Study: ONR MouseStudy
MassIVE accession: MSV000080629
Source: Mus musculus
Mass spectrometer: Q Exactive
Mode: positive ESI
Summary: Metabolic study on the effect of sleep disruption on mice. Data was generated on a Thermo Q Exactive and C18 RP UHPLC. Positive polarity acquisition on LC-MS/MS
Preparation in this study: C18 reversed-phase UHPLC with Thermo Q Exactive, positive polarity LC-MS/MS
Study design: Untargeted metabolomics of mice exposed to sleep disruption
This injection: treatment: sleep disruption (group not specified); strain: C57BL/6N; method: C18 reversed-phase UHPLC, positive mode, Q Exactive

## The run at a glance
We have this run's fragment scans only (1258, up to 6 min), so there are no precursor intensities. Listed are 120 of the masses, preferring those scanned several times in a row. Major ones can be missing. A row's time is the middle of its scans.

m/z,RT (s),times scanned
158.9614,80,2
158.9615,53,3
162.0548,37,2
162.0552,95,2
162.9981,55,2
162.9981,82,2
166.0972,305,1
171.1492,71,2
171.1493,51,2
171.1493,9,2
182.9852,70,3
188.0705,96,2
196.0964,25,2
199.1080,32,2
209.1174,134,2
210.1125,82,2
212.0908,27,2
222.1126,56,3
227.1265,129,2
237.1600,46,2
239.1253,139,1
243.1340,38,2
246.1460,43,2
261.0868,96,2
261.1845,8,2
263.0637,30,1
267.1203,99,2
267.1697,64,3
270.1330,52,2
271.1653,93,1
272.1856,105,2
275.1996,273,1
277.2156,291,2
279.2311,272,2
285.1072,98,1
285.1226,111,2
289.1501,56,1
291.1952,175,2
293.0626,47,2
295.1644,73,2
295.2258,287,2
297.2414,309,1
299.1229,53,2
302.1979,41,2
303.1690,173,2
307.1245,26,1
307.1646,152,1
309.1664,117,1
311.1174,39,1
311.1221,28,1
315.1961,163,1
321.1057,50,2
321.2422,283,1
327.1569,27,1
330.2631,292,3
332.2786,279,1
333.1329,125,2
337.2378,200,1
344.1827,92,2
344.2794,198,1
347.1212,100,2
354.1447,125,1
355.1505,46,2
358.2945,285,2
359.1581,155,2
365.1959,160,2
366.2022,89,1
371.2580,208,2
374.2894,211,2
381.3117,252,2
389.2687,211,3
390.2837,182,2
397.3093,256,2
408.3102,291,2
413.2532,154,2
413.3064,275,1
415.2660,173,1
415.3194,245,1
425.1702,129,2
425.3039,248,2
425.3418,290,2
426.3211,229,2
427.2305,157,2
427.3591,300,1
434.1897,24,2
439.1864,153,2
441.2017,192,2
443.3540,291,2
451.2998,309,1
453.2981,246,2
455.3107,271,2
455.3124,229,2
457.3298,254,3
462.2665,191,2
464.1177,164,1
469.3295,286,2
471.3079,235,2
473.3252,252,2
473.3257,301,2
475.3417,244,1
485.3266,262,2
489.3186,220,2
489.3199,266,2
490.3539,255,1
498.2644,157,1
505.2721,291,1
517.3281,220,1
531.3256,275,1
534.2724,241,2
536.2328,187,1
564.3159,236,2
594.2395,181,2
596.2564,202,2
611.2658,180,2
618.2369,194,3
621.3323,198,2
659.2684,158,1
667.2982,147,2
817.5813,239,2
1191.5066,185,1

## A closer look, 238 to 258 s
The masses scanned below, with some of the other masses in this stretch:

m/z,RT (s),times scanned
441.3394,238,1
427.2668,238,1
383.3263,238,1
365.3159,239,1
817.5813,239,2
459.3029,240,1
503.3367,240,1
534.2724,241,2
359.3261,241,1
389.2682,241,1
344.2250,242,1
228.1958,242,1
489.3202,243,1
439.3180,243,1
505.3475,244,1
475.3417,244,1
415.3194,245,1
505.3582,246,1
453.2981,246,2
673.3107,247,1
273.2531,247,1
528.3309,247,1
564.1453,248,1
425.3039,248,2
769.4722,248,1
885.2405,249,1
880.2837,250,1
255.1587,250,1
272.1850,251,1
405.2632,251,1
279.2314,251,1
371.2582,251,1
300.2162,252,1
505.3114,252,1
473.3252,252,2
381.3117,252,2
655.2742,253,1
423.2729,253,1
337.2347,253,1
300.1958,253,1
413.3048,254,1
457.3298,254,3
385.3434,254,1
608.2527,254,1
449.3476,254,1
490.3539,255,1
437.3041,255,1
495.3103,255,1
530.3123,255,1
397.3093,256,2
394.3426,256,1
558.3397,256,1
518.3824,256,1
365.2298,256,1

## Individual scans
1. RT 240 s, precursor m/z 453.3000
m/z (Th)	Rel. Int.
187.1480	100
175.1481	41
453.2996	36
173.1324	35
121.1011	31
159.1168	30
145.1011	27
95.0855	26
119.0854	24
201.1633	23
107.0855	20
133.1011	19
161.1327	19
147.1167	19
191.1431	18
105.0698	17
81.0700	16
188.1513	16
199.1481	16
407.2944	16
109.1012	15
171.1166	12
Ion formula C29H41O4+; adduct and structure open.
Peak assignments: m/z 81.0700 C6H9+; m/z 95.0855 C7H11+; m/z 105.0698 C8H9+; m/z 107.0855 C8H11+; m/z 109.1012 C8H13+; m/z 119.0854 C9H11+; m/z 133.1011 C10H13+; m/z 145.1011 C11H13+; m/z 147.1167 C11H15+; m/z 159.1168 C12H15+; m/z 161.1327 C12H17+; m/z 171.1166 C13H15+; m/z 173.1324 C13H17+; m/z 175.1481 C13H19+; m/z 187.1480 C14H19+; m/z 191.1431 C13H19O+; m/z 199.1481 C15H19+; m/z 201.1633 C15H21+; m/z 407.2944 C28H39O2+ loss of CH2O2; m/z 453.2996 C29H41O4+ (precursor)

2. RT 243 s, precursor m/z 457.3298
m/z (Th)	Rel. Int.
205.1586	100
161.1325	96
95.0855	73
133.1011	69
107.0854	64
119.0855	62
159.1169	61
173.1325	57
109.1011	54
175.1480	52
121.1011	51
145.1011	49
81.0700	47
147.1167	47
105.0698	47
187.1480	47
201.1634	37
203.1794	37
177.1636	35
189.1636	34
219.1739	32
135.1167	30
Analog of 3-Hydroxy-11-ursen-28,13-olide (CC1CCC23CCC4(C)C5(C)CCC6C(C)(C)C(O)CCC6(C)C5C=CC4(OC2=O)C3C1C); mass difference +1.9793, +O -CH2. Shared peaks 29, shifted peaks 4. Likely C29H44O4, observed as [M+H]+. Treat the relationship as a lead only.
Peak assignments: m/z 81.0700 C6H9+; m/z 95.0855 C7H11+; m/z 105.0698 C8H9+; m/z 107.0854 C8H11+; m/z 109.1011 C8H13+; m/z 119.0855 C9H11+; m/z 133.1011 C10H13+; m/z 135.1167 C10H15+; m/z 145.1011 C11H13+; m/z 147.1167 C11H15+; m/z 159.1169 C12H15+; m/z 161.1325 C12H17+; m/z 173.1325 C13H17+; m/z 175.1480 C13H19+; m/z 177.1636 C13H21+; m/z 187.1480 C14H19+; m/z 189.1636 C14H21+; m/z 201.1634 C15H21+; m/z 203.1794 C15H23+; m/z 205.1586 C14H21O+

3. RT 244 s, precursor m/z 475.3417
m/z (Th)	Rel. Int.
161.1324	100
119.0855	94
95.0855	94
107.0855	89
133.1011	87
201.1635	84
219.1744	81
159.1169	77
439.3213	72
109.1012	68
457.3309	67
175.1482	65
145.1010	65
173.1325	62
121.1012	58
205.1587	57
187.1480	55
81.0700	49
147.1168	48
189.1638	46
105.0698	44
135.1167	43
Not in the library, but it fragments like ilexgeninA (CC1CCC2(C(=O)O)CCC3(C)C(=CCC4C5(C)CCC(O)C(C)(C(=O)O)C5CCC43C)C2C1(C)O) offset by -27.9949 = -CO. (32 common, 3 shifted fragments) Ion C29H47O5+, neutral C29H46O5. Treat the relationship as a lead only.
Peak assignments: m/z 81.0700 C6H9+; m/z 95.0855 C7H11+; m/z 105.0698 C8H9+; m/z 107.0855 C8H11+; m/z 109.1012 C8H13+; m/z 119.0855 C9H11+; m/z 133.1011 C10H13+; m/z 135.1167 C10H15+; m/z 145.1010 C11H13+; m/z 147.1168 C11H15+; m/z 159.1169 C12H15+; m/z 161.1324 C12H17+; m/z 173.1325 C13H17+; m/z 175.1482 C13H19+; m/z 187.1480 C14H19+; m/z 189.1638 C14H21+; m/z 201.1635 C15H21+; m/z 219.1744 C15H23O+; m/z 439.3213 C29H43O3+ loss of 2 H2O; m/z 457.3309 C29H45O4+ loss of H2O

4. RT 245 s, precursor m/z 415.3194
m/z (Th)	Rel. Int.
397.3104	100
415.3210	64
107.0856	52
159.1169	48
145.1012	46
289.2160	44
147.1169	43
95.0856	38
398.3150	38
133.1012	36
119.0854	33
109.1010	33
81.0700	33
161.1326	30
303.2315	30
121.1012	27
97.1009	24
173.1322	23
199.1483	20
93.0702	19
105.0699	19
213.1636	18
Ion formula C27H43O3+; adduct and structure open. Class: Steroids and steroid derivatives.
Peak assignments: m/z 81.0700 C6H9+; m/z 93.0702 C7H9+; m/z 95.0856 C7H11+; m/z 97.1009 C7H13+; m/z 105.0699 C8H9+; m/z 107.0856 C8H11+; m/z 109.1010 C8H13+; m/z 119.0854 C9H11+; m/z 133.1012 C10H13+; m/z 145.1012 C11H13+; m/z 147.1169 C11H15+; m/z 159.1169 C12H15+; m/z 161.1326 C12H17+; m/z 173.1322 C13H17+; m/z 199.1483 C15H19+; m/z 213.1636 C16H21+; m/z 289.2160 C19H29O2+ loss of C8H14O; m/z 303.2315 C20H31O2+ loss of C7H12O; m/z 397.3104 C27H41O2+ loss of H2O; m/z 415.3210 C27H43O3+ (precursor)

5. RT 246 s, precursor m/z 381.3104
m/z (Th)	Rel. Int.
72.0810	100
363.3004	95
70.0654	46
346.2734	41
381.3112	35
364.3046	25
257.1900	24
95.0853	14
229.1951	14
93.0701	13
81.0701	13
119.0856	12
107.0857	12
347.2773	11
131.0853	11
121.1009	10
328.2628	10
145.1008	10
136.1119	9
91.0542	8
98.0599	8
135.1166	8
Ion formula C22H41N2O3+; adduct and structure open.
Peak assignments: m/z 70.0654 C4H8N+; m/z 72.0810 C4H10N+; m/z 81.0701 C6H9+; m/z 91.0542 C7H7+; m/z 93.0701 C7H9+; m/z 95.0853 C7H11+; m/z 98.0599 C5H8NO+; m/z 107.0857 C8H11+; m/z 119.0856 C9H11+; m/z 131.0853 C10H11+; m/z 135.1166 C10H15+; m/z 136.1119 C9H14N+; m/z 145.1008 C11H13+; m/z 328.2628 C22H34NO+ loss of 2 H2O + NH3; m/z 346.2734 C22H36NO2+ loss of H2O + NH3; m/z 363.3004 C22H39N2O2+ loss of H2O; m/z 381.3112 C22H41N2O3+ (precursor)

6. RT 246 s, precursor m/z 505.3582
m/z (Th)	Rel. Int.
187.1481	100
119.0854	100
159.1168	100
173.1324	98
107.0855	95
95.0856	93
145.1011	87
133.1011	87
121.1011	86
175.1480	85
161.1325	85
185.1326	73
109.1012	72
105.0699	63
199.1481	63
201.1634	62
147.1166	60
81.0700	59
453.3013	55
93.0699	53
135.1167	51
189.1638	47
Formula C33H45FN2O ([M+H]+), rings plus double bonds: 12. No structure assigned.
Peak assignments: m/z 81.0700 C6H9+; m/z 93.0699 C7H9+; m/z 95.0856 C7H11+; m/z 105.0699 C8H9+; m/z 107.0855 C8H11+; m/z 109.1012 C8H13+; m/z 119.0854 C9H11+; m/z 133.1011 C10H13+; m/z 135.1167 C10H15+; m/z 145.1011 C11H13+; m/z 147.1166 C11H15+; m/z 159.1168 C12H15+; m/z 161.1325 C12H17+; m/z 173.1324 C13H17+; m/z 175.1480 C13H19+; m/z 187.1481 C14H19+; m/z 201.1634 C15H21+

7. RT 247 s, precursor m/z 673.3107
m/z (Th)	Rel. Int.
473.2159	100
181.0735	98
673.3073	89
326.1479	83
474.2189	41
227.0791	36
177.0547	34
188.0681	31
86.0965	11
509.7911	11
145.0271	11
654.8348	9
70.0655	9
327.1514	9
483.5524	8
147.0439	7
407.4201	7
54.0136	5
Likely formula C37H42N6O5 ([M+Na]+, ion C37H42N6NaO5+).
Peak assignments: m/z 70.0655 C4H8N+; m/z 86.0965 C5H12N+; m/z 147.0439 C9H7O2+; m/z 177.0547 C10H9O3+; m/z 181.0735 C10H10N2Na+; m/z 188.0681 C9H11NNaO2+; m/z 227.0791 C11H12N2NaO2+; m/z 673.3073 C37H42N6NaO5+ (precursor)

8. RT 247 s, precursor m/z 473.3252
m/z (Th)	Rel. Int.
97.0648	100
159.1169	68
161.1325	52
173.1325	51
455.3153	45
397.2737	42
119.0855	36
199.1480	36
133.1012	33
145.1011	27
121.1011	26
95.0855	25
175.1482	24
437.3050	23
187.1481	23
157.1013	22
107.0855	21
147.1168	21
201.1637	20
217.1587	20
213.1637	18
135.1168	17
Ion formula C29H45O5+; adduct and structure open.
Peak assignments: m/z 95.0855 C7H11+; m/z 97.0648 C6H9O+; m/z 107.0855 C8H11+; m/z 119.0855 C9H11+; m/z 133.1012 C10H13+; m/z 135.1168 C10H15+; m/z 145.1011 C11H13+; m/z 147.1168 C11H15+; m/z 157.1013 C12H13+; m/z 159.1169 C12H15+; m/z 161.1325 C12H17+; m/z 173.1325 C13H17+; m/z 175.1482 C13H19+; m/z 187.1481 C14H19+; m/z 199.1480 C15H19+; m/z 201.1637 C15H21+; m/z 213.1637 C16H21+; m/z 217.1587 C15H21O+; m/z 397.2737 C26H37O3+ loss of C3H8O2; m/z 437.3050 C29H41O3+ loss of 2 H2O; m/z 455.3153 C29H43O4+ loss of H2O

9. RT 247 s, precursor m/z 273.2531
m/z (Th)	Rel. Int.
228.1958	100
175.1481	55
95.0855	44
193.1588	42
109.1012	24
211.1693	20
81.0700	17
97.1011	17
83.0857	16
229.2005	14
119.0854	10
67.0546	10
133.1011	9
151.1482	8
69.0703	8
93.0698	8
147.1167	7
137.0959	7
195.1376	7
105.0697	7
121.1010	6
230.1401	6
Mass differences fit C2H7N to 228.1958. Fragments with one fitting formula: 97.1011 C7H13+, 83.0857 C6H11+, 69.0703 C5H9+, 67.0546 C5H7+. No confident formula. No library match.

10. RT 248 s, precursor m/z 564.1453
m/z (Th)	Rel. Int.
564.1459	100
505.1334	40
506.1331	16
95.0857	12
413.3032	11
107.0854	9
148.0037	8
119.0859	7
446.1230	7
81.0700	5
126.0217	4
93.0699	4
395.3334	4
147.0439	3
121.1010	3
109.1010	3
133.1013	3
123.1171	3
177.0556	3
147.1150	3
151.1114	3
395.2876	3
Fragments with one fitting formula: 133.1013 C10H13+, 123.1171 C9H15+, 119.0859 C9H11+, 109.1010 C8H13+, 107.0854 C8H11+, 95.0857 C7H11+, 93.0699 C7H9+, 81.0700 C6H9+. No confident formula. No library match.

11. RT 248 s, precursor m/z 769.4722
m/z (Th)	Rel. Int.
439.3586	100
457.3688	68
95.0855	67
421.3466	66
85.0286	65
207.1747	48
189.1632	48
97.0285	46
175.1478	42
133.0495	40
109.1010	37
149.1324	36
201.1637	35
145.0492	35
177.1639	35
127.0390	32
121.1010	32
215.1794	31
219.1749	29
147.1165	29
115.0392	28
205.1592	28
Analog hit: Cauloside C | CC1(C)CCC2(C(=O)O)CCC3(C)C(=CCC4C5(C)CCC(OC6OCC(O)C(O)C6OC6OC(CO)C(O)C(O)C6O)C(C)(CO)C5CCC43C)C2C1 | [M+H]+ | delta +2.0157 | +H2. 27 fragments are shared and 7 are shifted. That gives C41H68O13 ([M+H]+). The scaffold is a hypothesis.
Peak assignments: m/z 85.0286 C4H5O2+; m/z 95.0855 C7H11+; m/z 97.0285 C5H5O2+; m/z 109.1010 C8H13+; m/z 115.0392 C5H7O3+; m/z 127.0390 C6H7O3+; m/z 133.0495 C5H9O4+; m/z 145.0492 C6H9O4+; m/z 147.1165 C11H15+; m/z 149.1324 C11H17+; m/z 175.1478 C13H19+; m/z 177.1639 C13H21+; m/z 189.1632 C14H21+; m/z 201.1637 C15H21+; m/z 207.1747 C14H23O+; m/z 215.1794 C16H23+; m/z 219.1749 C15H23O+; m/z 439.3586 C30H47O2+; m/z 457.3688 C30H49O3+

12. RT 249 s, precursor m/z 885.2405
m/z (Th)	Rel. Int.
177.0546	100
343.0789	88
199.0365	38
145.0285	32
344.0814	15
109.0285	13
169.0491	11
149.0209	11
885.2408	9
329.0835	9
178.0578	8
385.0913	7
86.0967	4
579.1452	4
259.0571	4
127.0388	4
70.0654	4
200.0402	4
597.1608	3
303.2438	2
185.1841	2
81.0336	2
Tentatively COc1cc(C=CC(=O)OCC2OC(COC(C)=O)(OC3OC(COC(C)=O)C(O)C(OC(C)=O)C3OC(C)=O)C(OC(=O)C=Cc3ccc(O)c(OC)c3)C2O)ccc1O or a related isomer (C40H46O21, [M+Na]+). Class: Carboxylic acids and derivatives.
Peak assignments: m/z 109.0285 C6H5O2+; m/z 145.0285 C9H5O2+; m/z 149.0209 C6H6NaO3+; m/z 169.0491 C8H9O4+; m/z 177.0546 C10H9O3+; m/z 199.0365 C10H8NaO3+; m/z 329.0835 C12H18NaO9+; m/z 343.0789 C16H16NaO7+; m/z 885.2408 C40H46NaO21+ (precursor)

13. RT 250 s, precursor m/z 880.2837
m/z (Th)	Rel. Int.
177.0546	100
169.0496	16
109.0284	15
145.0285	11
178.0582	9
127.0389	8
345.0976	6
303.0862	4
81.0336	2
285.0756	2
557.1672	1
Appears at about the same time as scan 12, and together they fit one molecule, C40H46O21, as [M+Na]+ there and [M+NH4]+ here. Tentatively COc1cc(C=CC(=O)OCC2OC(COC(C)=O)(OC3OC(COC(C)=O)C(O)C(OC(C)=O)C3OC(C)=O)C(OC(=O)C=Cc3ccc(O)c(OC)c3)C2O)ccc1O or a related isomer (C40H46O21, [M+NH4]+). Class: Carboxylic acids and derivatives.
Peak assignments: m/z 109.0284 C6H5O2+; m/z 127.0389 C6H7O3+; m/z 145.0285 C9H5O2+; m/z 169.0496 C8H9O4+; m/z 177.0546 C10H9O3+; m/z 303.0862 C16H15O6+; m/z 345.0976 C18H17O7+

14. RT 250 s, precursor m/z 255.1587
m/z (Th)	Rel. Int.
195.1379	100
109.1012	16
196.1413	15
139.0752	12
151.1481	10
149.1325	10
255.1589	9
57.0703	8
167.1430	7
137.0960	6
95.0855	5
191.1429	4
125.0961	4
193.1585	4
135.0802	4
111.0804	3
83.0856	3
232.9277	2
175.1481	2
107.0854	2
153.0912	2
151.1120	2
Likely formula C14H22O4 ([M+H]+, ion C14H23O4+).
Peak assignments: m/z 57.0703 C4H9+ loss of C10H14O4; m/z 95.0855 C7H11+ loss of C7H12O4; m/z 109.1012 C8H13+ loss of C6H10O4; m/z 137.0960 C9H13O+ loss of C5H10O3; m/z 139.0752 C8H11O2+ loss of C6H12O2; m/z 149.1325 C11H17+ loss of C3H6O4; m/z 151.1481 C11H19+ loss of C3H4O4; m/z 167.1430 C11H19O+ loss of C3H4O3; m/z 191.1429 C13H19O+ loss of CH2O2 + H2O; m/z 195.1379 C12H19O2+ loss of C2H4O2; m/z 255.1589 C14H23O4+ (precursor)

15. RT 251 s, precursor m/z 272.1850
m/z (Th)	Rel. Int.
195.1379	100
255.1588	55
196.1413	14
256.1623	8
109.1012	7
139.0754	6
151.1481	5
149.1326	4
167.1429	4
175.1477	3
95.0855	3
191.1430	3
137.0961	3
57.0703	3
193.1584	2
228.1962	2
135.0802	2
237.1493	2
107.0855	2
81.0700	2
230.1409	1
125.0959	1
Comes out with scan 14, and together they fit one molecule, C14H22O4, as [M+H]+ there and [M+NH4]+ here. So this ion is probably C14H26NO4+.
Peak assignments: m/z 109.1012 C8H13+ loss of C6H13NO4; m/z 139.0754 C8H11O2+ loss of C6H15NO2; m/z 149.1326 C11H17+ loss of C3H9NO4; m/z 151.1481 C11H19+ loss of C3H7NO4; m/z 195.1379 C12H19O2+ loss of C2H7NO2; m/z 255.1588 C14H23O4+ loss of NH3

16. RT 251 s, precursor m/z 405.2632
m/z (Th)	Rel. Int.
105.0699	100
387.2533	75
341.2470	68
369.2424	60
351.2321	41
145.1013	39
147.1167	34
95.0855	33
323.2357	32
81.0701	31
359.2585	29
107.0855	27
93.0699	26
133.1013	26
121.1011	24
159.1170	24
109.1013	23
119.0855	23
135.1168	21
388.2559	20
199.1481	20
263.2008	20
Ion formula C24H37O5+; adduct and structure open. Class: Steroids and steroid derivatives.
Peak assignments: m/z 81.0701 C6H9+; m/z 93.0699 C7H9+; m/z 95.0855 C7H11+; m/z 105.0699 C8H9+; m/z 107.0855 C8H11+; m/z 109.1013 C8H13+; m/z 119.0855 C9H11+; m/z 133.1013 C10H13+; m/z 135.1168 C10H15+; m/z 145.1013 C11H13+; m/z 147.1167 C11H15+; m/z 159.1170 C12H15+; m/z 199.1481 C15H19+; m/z 263.2008 C17H27O2+ loss of C7H10O3; m/z 323.2357 C23H31O+; m/z 341.2470 C23H33O2+ loss of CH2O2 + H2O; m/z 351.2321 C24H31O2+ loss of 3 H2O; m/z 359.2585 C23H35O3+ loss of CH2O2; m/z 369.2424 C24H33O3+ loss of 2 H2O; m/z 387.2533 C24H35O4+ loss of H2O

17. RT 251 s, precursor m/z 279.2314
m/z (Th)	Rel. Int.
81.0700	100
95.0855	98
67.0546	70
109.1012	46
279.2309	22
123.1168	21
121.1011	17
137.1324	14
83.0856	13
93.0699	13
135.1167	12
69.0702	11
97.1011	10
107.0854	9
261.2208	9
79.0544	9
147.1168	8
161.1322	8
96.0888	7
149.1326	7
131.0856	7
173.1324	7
Ion formula C18H31O2+; adduct and structure open. Class: Fatty Acyls.
Peak assignments: m/z 67.0546 C5H7+; m/z 69.0702 C5H9+; m/z 79.0544 C6H7+; m/z 81.0700 C6H9+ loss of C12H22O2; m/z 83.0856 C6H11+ loss of C12H20O2; m/z 93.0699 C7H9+ loss of C11H22O2; m/z 95.0855 C7H11+ loss of C11H20O2; m/z 97.1011 C7H13+ loss of C11H18O2; m/z 107.0854 C8H11+ loss of C10H20O2; m/z 109.1012 C8H13+ loss of C10H18O2; m/z 123.1168 C9H15+ loss of C9H16O2; m/z 131.0856 C10H11+; m/z 135.1167 C10H15+ loss of C8H16O2; m/z 137.1324 C10H17+ loss of C8H14O2; m/z 147.1168 C11H15+ loss of C7H16O2; m/z 149.1326 C11H17+ loss of C7H14O2; m/z 161.1322 C12H17+ loss of C6H14O2; m/z 261.2208 C18H29O+ loss of H2O; m/z 279.2309 C18H31O2+ (precursor)

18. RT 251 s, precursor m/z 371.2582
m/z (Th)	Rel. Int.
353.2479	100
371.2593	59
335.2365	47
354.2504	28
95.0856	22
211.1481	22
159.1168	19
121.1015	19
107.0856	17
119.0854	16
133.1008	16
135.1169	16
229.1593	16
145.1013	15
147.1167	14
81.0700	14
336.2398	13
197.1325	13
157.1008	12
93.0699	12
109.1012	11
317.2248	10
Ion formula C24H35O3+; adduct and structure open. Class: Steroids and steroid derivatives.
Peak assignments: m/z 81.0700 C6H9+; m/z 93.0699 C7H9+; m/z 95.0856 C7H11+; m/z 107.0856 C8H11+; m/z 109.1012 C8H13+; m/z 119.0854 C9H11+; m/z 133.1008 C10H13+; m/z 135.1169 C10H15+; m/z 145.1013 C11H13+; m/z 147.1167 C11H15+; m/z 157.1008 C12H13+; m/z 159.1168 C12H15+; m/z 197.1325 C15H17+ loss of C9H18O3; m/z 211.1481 C16H19+ loss of C8H16O3; m/z 229.1593 C16H21O+ loss of C8H14O2; m/z 317.2248 C24H29+ loss of 3 H2O; m/z 335.2365 C24H31O+ loss of 2 H2O; m/z 353.2479 C24H33O2+ loss of H2O; m/z 371.2593 C24H35O3+ (precursor)

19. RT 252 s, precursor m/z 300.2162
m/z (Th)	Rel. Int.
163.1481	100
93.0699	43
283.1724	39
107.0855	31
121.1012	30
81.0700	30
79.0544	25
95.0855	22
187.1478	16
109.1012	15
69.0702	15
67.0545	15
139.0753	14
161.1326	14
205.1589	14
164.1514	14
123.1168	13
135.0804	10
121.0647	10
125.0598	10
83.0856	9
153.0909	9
Likely formula C16H26O4 ([M+NH4]+, ion C16H30NO4+).
Peak assignments: m/z 67.0545 C5H7+; m/z 69.0702 C5H9+; m/z 79.0544 C6H7+; m/z 81.0700 C6H9+; m/z 83.0856 C6H11+; m/z 93.0699 C7H9+; m/z 95.0855 C7H11+; m/z 107.0855 C8H11+ loss of C8H19NO4; m/z 109.1012 C8H13+ loss of C8H17NO4; m/z 121.0647 C8H9O+; m/z 123.1168 C9H15+ loss of C7H15NO4; m/z 125.0598 C7H9O2+ loss of C9H21NO2; m/z 135.0804 C9H11O+; m/z 139.0753 C8H11O2+ loss of C8H19NO2; m/z 153.0909 C9H13O2+ loss of C7H17NO2; m/z 161.1326 C12H17+; m/z 163.1481 C12H19+ loss of C4H11NO4; m/z 187.1478 C14H19+; m/z 205.1589 C14H21O+

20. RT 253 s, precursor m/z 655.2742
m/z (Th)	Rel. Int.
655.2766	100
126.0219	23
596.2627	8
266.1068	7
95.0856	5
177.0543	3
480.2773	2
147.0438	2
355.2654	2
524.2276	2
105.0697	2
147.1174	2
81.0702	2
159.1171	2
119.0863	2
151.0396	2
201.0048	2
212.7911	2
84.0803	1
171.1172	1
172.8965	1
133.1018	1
Fragments with one fitting formula: 171.1172 C13H15+, 159.1171 C12H15+, 147.1174 C11H15+, 133.1018 C10H13+, 119.0863 C9H11+, 105.0697 C8H9+, 95.0856 C7H11+, 84.0803 C5H10N+, 81.0702 C6H9+. No confident formula. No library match.

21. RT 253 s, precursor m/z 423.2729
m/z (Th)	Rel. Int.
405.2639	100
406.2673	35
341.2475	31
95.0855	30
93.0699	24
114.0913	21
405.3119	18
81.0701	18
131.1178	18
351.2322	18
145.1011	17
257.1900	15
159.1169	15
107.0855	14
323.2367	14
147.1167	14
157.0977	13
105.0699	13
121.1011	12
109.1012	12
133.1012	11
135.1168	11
Likely formula C24H38O6 ([M+H]+, ion C24H39O6+).
Peak assignments: m/z 81.0701 C6H9+; m/z 93.0699 C7H9+; m/z 95.0855 C7H11+; m/z 105.0699 C8H9+; m/z 107.0855 C8H11+; m/z 109.1012 C8H13+; m/z 133.1012 C10H13+; m/z 135.1168 C10H15+; m/z 145.1011 C11H13+; m/z 147.1167 C11H15+; m/z 159.1169 C12H15+; m/z 257.1900 C18H25O+ loss of C6H14O5; m/z 323.2367 C23H31O+; m/z 341.2475 C23H33O2+; m/z 351.2322 C24H31O2+; m/z 405.2639 C24H37O5+ loss of H2O

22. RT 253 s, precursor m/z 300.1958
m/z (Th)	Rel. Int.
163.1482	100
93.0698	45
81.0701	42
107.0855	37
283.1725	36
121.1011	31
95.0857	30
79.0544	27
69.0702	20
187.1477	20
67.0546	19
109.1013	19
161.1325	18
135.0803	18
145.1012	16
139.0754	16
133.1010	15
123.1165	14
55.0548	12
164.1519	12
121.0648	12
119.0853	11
Ranked ion formulas (unconfirmed): C19H26NO2+ 0.89. Assuming C19H26NO2+: fragment formulas: 187.1477 C14H19+, 163.1482 C12H19+, 161.1325 C12H17+, 145.1012 C11H13+, 139.0754 C8H11O2+, 135.0803 C9H11O+, 133.1010 C10H13+, 123.1165 C9H15+, 121.0648 C8H9O+, 119.0853 C9H11+, 109.1013 C8H13+, 107.0855 C8H11+, 95.0857 C7H11+, 93.0698 C7H9+, 81.0701 C6H9+, 79.0544 C6H7+, 69.0702 C5H9+, 67.0546 C5H7+, 55.0548 C4H7+. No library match.

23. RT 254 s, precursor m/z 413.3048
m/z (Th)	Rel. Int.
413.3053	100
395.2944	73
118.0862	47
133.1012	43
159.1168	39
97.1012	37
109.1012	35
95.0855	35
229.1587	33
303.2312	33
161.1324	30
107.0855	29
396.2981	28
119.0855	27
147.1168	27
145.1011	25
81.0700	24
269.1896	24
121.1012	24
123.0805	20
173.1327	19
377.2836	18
Ion formula C27H41O3+; adduct and structure open. Class: Steroids and steroid derivatives.
Peak assignments: m/z 81.0700 C6H9+; m/z 95.0855 C7H11+; m/z 97.1012 C7H13+; m/z 107.0855 C8H11+; m/z 109.1012 C8H13+; m/z 119.0855 C9H11+; m/z 123.0805 C8H11O+; m/z 133.1012 C10H13+; m/z 145.1011 C11H13+; m/z 147.1168 C11H15+; m/z 159.1168 C12H15+; m/z 161.1324 C12H17+; m/z 173.1327 C13H17+; m/z 229.1587 C16H21O+ loss of C11H20O2; m/z 269.1896 C19H25O+ loss of C8H16O2; m/z 303.2312 C20H31O2+ loss of C7H10O; m/z 377.2836 C27H37O+ loss of 2 H2O; m/z 395.2944 C27H39O2+ loss of H2O; m/z 413.3053 C27H41O3+ (precursor)
Candidates for C27H40O3 [M+H]+, with the chance of each: Calcipotriol, C=C1C(=CC=C2CCCC3(C)C2CCC3C(C)C=CC(O)C2CC2)CC(O)CC1O (10%); none of these (90%)

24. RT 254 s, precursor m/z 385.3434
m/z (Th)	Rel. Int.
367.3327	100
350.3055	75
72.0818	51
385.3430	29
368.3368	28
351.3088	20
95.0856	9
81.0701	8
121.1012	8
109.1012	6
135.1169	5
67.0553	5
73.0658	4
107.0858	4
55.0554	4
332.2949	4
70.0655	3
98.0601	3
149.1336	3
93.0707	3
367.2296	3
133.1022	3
Likely formula C22H44N2O3 ([M+H]+, ion C22H45N2O3+).
Peak assignments: m/z 73.0658 C4H9O+; m/z 81.0701 C6H9+; m/z 95.0856 C7H11+; m/z 109.1012 C8H13+; m/z 135.1169 C10H15+; m/z 350.3055 C22H40NO2+ loss of H2O + NH3; m/z 367.3327 C22H43N2O2+ loss of H2O; m/z 385.3430 C22H45N2O3+ (precursor)

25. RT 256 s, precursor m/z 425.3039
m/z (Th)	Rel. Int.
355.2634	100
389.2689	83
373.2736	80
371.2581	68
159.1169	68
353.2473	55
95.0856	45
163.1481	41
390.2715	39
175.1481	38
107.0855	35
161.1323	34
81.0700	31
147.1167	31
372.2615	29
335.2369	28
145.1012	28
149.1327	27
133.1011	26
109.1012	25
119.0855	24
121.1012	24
Tentative composition C28H41O3+.
Peak assignments: m/z 81.0700 C6H9+; m/z 95.0856 C7H11+; m/z 107.0855 C8H11+; m/z 109.1012 C8H13+; m/z 119.0855 C9H11+; m/z 133.1011 C10H13+; m/z 145.1012 C11H13+; m/z 147.1167 C11H15+; m/z 149.1327 C11H17+; m/z 159.1169 C12H15+; m/z 161.1323 C12H17+; m/z 163.1481 C12H19+; m/z 175.1481 C13H19+; m/z 335.2369 C24H31O+ loss of C4H10O2; m/z 353.2473 C24H33O2+ loss of C4H8O; m/z 355.2634 C24H35O2+ loss of C4H6O; m/z 371.2581 C24H35O3+ loss of C4H6; m/z 373.2736 C24H37O3+ loss of C4H4
Candidates for C28H44O5 [M+H-2H2O]+, with the chance of each: CC(CCC(=O)OCC=CCO)C1CCC2C3CC(=O)C4CC(O)CCC4(C)C3CCC12C (13%); CC(CCC(=O)OCC#CCO)C1CCC2C3C(O)CC4CC(O)CCC4(C)C3CCC12C (in silico) (3%); none of these (84%)

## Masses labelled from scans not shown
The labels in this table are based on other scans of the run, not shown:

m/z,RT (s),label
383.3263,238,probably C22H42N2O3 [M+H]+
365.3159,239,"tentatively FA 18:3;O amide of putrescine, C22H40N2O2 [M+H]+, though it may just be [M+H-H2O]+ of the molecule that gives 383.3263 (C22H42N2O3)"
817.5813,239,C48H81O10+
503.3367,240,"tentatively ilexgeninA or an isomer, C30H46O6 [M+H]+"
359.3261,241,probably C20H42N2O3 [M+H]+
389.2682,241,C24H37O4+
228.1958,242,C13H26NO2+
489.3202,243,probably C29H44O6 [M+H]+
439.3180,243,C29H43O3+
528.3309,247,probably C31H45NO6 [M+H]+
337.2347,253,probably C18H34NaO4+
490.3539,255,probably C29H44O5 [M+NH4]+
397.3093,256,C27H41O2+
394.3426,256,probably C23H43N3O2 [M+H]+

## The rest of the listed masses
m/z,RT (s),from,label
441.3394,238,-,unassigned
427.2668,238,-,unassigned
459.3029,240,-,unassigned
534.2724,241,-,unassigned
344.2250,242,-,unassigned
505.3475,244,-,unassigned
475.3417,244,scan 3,C29H47O5+
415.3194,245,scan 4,C27H43O3+
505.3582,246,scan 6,probably C33H45FN2O [M+H]+
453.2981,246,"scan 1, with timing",probably [M+H-2H2O]+ of the molecule that gives 489.3202 (C29H44O6)
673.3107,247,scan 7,probably C37H42N6O5 [M+Na]+
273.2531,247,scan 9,unassigned
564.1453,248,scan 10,unassigned
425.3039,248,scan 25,tentatively C28H41O3+
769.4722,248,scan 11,probably C41H68O13 [M+H]+
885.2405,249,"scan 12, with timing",probably [M+Na]+ of the molecule that gives 880.2837 (C40H46O21)
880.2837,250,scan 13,"tentatively COc1cc(C=CC(=O)OCC2OC(COC(C)=O)(OC3OC(COC(C)=O)C(O)C(OC(C)=O)C3OC(C)=O)C(OC(=O)C=Cc3ccc(O)c(OC)c3)C2O)ccc1O or an isomer, C40H46O21 [M+NH4]+"
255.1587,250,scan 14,probably C14H22O4 [M+H]+
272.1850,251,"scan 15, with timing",probably [M+NH4]+ of the molecule that gives 255.1587 (C14H22O4)
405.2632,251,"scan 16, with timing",probably [M+H-H2O]+ of the molecule that gives 423.2729 (C24H38O6)
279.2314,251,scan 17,C18H31O2+
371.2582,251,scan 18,C24H35O3+
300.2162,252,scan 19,probably C16H26O4 [M+NH4]+
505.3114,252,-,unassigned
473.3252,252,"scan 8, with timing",probably [M+H]+ of the molecule that gives 490.3539 (C29H44O5)
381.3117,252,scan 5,C22H41N2O3+
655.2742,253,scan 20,unassigned
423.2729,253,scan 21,probably C24H38O6 [M+H]+
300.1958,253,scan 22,unassigned
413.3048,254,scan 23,C27H41O3+
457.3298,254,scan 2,probably C29H44O4 [M+H]+
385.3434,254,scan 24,probably C22H44N2O3 [M+H]+
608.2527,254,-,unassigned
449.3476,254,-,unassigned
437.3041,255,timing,probably [M+H-2H2O]+ of the molecule that gives 490.3539 (C29H44O5)
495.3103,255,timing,probably [M+Na]+ of the molecule that gives 490.3539 (C29H44O5)
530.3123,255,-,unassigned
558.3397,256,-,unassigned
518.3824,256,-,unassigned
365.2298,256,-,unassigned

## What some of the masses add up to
- At 243 s, 2 masses probably come from one molecule, C29H44O6: 489.3202 [M+H]+ and 453.2981 [M+H-2H2O]+.
- At 250 s, 2 masses probably come from one molecule, tentatively COc1cc(C=CC(=O)OCC2OC(COC(C)=O)(OC3OC(COC(C)=O)C(O)C(OC(C)=O)C3OC(C)=O)C(OC(=O)C=Cc3ccc(O)c(OC)c3)C2O)ccc1O or an isomer (C40H46O21): 880.2837 [M+NH4]+ and 885.2405 [M+Na]+.
- At 250 s, 2 masses probably come from one molecule, C14H22O4: 255.1587 [M+H]+ and 272.1850 [M+NH4]+.
- At 253 s, 2 masses probably come from one molecule, C24H38O6: 423.2729 [M+H]+ and 405.2632 [M+H-H2O]+.
- At 255 s, 4 masses probably come from one molecule, C29H44O5: 490.3539 [M+NH4]+, 473.3252 [M+H]+, 495.3103 [M+Na]+ and 437.3041 [M+H-2H2O]+.